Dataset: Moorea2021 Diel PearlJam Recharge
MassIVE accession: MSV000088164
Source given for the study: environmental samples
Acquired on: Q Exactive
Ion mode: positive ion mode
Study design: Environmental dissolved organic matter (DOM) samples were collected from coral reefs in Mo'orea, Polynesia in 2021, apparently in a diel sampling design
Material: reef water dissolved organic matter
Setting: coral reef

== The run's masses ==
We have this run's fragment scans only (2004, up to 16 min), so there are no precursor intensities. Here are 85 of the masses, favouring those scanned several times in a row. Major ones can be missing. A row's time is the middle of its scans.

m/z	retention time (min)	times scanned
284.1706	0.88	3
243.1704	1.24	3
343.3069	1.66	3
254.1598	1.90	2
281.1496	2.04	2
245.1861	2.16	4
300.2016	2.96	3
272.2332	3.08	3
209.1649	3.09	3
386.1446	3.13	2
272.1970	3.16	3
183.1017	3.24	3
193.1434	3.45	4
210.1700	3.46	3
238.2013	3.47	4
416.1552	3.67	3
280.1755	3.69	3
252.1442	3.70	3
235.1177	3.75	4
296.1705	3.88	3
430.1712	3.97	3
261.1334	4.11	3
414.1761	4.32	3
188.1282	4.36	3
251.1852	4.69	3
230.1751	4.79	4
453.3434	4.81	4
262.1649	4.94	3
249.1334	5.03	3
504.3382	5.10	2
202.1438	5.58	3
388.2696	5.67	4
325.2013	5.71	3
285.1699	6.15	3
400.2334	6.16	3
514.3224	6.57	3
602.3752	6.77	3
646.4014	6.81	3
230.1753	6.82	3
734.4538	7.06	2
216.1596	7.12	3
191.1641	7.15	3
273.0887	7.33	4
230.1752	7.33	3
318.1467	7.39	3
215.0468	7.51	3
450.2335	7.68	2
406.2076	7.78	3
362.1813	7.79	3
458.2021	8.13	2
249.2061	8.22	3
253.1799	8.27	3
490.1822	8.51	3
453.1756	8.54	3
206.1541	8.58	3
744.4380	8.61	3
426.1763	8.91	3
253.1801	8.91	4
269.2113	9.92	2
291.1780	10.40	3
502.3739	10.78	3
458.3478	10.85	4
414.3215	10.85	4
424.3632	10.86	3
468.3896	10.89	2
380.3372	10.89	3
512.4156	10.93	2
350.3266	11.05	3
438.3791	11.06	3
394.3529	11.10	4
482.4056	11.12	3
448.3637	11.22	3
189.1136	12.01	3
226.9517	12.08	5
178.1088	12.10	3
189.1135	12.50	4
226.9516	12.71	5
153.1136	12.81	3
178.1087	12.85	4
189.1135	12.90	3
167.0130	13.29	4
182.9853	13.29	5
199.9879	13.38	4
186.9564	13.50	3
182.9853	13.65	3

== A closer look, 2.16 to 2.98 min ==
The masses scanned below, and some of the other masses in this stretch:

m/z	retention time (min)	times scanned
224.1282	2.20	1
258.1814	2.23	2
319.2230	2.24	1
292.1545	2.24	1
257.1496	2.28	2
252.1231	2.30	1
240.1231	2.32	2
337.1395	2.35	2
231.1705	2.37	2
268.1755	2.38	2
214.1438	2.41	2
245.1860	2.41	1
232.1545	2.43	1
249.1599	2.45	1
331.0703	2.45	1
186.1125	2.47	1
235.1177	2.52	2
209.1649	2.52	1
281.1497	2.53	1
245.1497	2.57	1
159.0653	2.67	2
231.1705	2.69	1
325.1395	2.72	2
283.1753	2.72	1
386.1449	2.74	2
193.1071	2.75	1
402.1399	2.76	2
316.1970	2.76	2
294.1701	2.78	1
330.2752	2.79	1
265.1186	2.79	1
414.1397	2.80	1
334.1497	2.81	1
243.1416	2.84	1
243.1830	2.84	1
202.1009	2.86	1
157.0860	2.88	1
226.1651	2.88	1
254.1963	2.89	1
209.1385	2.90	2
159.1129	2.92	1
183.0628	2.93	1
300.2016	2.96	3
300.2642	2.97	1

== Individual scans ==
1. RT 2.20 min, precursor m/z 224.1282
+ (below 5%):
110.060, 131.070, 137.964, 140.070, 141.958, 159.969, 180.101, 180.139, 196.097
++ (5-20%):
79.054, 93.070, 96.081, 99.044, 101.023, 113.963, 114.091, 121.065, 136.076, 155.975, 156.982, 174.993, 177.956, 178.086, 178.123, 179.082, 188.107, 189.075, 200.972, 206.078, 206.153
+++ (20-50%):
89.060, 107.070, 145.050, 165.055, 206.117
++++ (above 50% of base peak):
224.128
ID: Precursor loses H2O to 206.117, 2 H2O to 188.107, CH2O2 to 178.123, C3H9N to 165.055. Ion formula C12H18NO3+; adduct and structure open.

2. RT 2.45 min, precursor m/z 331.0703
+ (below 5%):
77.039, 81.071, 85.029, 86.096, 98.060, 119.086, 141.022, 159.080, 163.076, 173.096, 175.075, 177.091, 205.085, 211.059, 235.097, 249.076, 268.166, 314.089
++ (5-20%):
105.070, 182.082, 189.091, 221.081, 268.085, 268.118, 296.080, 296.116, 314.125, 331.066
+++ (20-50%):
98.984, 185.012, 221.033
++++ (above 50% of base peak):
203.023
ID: Precursor loses C6H10O4 to 185.012. Low-mass fragments fit 105.070 C8H9+. No confident formula. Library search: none.

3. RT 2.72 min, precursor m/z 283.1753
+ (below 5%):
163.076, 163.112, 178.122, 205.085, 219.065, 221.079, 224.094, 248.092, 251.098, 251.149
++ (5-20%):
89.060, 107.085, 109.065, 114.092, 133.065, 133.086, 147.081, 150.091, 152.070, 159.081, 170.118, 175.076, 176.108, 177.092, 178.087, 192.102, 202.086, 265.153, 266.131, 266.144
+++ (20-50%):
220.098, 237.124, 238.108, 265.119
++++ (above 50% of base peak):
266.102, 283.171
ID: Low-mass fragments fit 170.118 C9H16NO2+, 150.091 C9H12NO+, 133.086 C6H13O3+, 114.092 C6H12NO+, 89.060 C4H9O2+. No confident formula. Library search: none.

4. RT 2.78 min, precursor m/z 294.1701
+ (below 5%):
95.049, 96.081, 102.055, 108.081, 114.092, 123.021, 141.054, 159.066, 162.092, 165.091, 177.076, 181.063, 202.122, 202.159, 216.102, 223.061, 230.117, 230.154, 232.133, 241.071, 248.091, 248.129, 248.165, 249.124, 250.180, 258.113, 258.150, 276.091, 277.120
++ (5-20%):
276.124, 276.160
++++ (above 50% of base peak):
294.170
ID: Precursor loses H2O to 276.160, CH2O2 to 248.165, C2H6O to 248.129, CH2O2 + H2O to 230.154. Ion formula C16H24NO4+; adduct and structure open.

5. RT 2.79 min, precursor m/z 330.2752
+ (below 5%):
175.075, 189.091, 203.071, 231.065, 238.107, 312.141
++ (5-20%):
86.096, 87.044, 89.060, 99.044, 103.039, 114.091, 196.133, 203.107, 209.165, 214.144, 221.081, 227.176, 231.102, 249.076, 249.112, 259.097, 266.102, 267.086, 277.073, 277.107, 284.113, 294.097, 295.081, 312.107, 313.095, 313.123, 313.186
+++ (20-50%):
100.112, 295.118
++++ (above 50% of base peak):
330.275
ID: Best ion formula, uncertain: C17H36N3O3+. This scan alone may not settle the call.

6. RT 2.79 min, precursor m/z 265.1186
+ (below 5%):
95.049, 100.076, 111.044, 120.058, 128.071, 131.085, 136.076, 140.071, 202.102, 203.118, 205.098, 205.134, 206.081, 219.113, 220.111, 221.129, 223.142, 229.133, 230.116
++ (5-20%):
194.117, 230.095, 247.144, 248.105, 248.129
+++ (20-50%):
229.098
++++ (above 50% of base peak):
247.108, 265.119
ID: Precursor loses H2O to 247.108, 2 H2O to 229.098. Best ion formula, uncertain: C13H17N2O4+. Another ion of the same compound would help confirm this.

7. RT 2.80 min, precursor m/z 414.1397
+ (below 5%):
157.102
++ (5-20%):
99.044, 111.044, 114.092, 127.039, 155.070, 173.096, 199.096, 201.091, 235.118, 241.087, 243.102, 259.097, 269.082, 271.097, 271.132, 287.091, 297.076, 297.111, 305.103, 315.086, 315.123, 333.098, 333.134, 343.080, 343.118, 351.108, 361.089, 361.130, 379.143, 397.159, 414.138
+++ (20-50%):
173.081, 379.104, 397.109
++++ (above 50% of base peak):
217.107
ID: Precursor loses H2O + NH3 to 379.104. Ion C18H24NO10+, likely [M+NH4]+ of C18H20O10; structure open. This scan alone may not settle the call.

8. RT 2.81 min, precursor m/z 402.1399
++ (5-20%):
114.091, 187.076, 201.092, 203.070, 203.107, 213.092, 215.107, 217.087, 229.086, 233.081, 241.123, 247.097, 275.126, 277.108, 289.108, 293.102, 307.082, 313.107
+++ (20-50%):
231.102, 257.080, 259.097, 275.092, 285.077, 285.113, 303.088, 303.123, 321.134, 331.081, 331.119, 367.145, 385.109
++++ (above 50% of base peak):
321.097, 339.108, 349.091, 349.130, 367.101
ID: Ion C17H24NO10+, likely [M+NH4]+ of C17H20O10; structure open.

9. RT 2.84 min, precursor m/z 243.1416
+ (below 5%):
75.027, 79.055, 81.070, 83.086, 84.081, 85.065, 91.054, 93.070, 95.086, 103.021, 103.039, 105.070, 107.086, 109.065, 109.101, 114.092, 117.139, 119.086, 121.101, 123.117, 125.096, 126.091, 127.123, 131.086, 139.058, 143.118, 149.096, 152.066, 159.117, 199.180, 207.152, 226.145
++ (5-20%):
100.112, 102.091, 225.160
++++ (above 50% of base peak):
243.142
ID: Low-mass fragments fit 123.117 C9H15+, 107.086 C8H11+, 102.091 C5H12NO+, 93.070 C7H9+, 81.070 C6H9+. No confident formula. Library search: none.

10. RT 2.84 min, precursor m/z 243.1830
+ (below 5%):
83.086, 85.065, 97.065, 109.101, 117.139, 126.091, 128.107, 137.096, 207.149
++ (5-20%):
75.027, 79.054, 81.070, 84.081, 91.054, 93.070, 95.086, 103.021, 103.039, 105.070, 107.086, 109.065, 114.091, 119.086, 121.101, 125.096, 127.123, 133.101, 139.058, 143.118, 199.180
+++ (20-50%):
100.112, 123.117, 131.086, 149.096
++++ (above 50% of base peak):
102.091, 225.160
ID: Low-mass fragments fit 123.117 C9H15+, 107.086 C8H11+, 102.091 C5H12NO+, 100.112 C6H14N+, 81.070 C6H9+. No confident formula. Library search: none.

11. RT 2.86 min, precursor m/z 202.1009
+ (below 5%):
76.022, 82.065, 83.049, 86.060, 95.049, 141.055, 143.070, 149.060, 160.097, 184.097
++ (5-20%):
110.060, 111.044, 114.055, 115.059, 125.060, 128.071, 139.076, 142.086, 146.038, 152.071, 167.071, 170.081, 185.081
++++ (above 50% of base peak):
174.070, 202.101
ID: Precursor loses C2H4 to 174.070, C4H8 to 146.038. Ion C8H16N3OS+, likely [M+H]+ of C8H15N3OS; structure open. This scan alone may not settle the call.

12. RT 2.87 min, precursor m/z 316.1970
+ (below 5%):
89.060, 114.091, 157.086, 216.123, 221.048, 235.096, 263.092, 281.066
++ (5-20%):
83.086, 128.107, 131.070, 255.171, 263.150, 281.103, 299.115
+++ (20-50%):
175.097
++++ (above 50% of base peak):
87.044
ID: Assigned ions: 263.150 C12H23O6+, 131.070 C6H11O3+, 87.044 C4H7O2+, 83.086 C6H11+. Best ion formula, uncertain: C12H30NO8+.

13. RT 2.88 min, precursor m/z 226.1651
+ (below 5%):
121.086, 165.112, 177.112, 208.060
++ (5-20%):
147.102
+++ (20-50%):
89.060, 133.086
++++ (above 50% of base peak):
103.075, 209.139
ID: Precursor loses NH3 to 209.139. [M+NH4]+ of C9H20O5, probably COCCOCCOCCOCCO. Likely class: Organooxygen compounds.
Ranked candidates for C9H20O5 [M+NH4]+:
0.81 COCCOCCOCCOCCO
0.19 something else

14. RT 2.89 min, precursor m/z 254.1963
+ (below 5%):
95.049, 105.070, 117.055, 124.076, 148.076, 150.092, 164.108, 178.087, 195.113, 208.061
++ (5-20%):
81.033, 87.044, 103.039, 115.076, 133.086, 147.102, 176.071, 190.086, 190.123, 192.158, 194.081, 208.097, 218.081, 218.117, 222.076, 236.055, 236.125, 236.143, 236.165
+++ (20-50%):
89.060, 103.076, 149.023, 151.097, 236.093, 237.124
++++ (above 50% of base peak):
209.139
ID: Precursor loses C2H7N to 209.139. Assigned ions: 209.139 C9H21O5+, 103.076 C5H11O2+, 89.060 C4H9O2+. Ion C11H28NO5+, likely [M+NH4]+ of C11H24O5; structure open.

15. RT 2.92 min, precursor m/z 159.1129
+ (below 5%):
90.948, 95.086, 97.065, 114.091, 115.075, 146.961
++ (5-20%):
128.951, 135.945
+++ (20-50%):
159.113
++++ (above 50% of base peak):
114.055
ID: Precursor loses C2H7N to 114.055. Ion C7H15N2O2+, likely [M+H]+ of C7H14N2O2; structure open.

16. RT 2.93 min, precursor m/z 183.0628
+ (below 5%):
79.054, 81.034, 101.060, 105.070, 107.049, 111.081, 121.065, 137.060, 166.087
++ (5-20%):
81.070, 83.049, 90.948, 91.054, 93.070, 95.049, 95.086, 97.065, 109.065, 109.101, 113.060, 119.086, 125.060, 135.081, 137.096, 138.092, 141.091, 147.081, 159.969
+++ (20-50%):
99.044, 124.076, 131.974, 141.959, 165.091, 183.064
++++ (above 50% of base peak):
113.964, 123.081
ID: Best ion formula, uncertain: C7H12NaO4+. This scan alone may not settle the call. Much of the strong signal is not assigned to this ion.

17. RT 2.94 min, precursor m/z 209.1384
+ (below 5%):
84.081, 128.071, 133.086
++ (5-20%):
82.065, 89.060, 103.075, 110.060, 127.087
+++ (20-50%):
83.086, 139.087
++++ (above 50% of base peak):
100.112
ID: Appears at about the same time as scan 13, and together they fit one molecule, C9H20O5, as [M+NH4]+ there and [M+H]+ here. The ion is then C9H21O5+.

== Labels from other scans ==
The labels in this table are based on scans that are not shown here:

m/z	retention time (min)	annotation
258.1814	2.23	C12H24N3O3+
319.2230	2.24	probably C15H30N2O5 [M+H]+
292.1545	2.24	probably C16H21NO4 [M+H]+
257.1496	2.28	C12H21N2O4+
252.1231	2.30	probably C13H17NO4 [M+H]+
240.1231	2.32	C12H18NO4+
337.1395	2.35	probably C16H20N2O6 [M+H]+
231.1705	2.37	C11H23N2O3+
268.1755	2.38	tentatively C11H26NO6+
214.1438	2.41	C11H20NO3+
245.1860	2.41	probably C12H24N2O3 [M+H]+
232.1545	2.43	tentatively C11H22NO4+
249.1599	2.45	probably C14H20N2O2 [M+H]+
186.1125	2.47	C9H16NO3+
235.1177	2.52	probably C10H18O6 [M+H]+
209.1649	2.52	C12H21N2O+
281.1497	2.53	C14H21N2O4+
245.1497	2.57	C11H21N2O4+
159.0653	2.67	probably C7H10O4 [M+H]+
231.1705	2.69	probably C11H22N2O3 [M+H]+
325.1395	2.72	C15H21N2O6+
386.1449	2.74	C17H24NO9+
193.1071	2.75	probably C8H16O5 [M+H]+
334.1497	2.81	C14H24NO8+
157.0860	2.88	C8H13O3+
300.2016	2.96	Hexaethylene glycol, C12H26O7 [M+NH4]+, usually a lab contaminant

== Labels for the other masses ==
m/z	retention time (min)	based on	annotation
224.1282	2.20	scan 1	C12H18NO3+
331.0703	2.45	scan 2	unknown
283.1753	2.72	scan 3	unknown
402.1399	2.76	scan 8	probably C17H20O10 [M+NH4]+
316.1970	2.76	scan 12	tentatively C12H30NO8+
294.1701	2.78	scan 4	C16H24NO4+
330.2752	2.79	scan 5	tentatively C17H36N3O3+
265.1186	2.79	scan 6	tentatively C13H17N2O4+
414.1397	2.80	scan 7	probably C18H20O10 [M+NH4]+
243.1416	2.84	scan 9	unknown
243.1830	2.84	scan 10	unknown
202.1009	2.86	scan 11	probably C8H15N3OS [M+H]+
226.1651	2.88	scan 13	likely COCCOCCOCCOCCO, C9H20O5 [M+NH4]+, usually a lab contaminant
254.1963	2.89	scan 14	probably C11H24O5 [M+NH4]+
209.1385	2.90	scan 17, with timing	probably [M+H]+ of the molecule that gives 226.1651 (likely COCCOCCOCCOCCO), usually a lab contaminant
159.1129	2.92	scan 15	probably C7H14N2O2 [M+H]+
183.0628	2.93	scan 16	tentatively C7H12NaO4+ (the spectrum may be mixed)
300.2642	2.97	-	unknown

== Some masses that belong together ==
- At 2.88 min, 2 masses probably come from one molecule, likely COCCOCCOCCOCCO (C9H20O5), usually a lab contaminant: 226.1651 [M+NH4]+ and 209.1385 [M+H]+.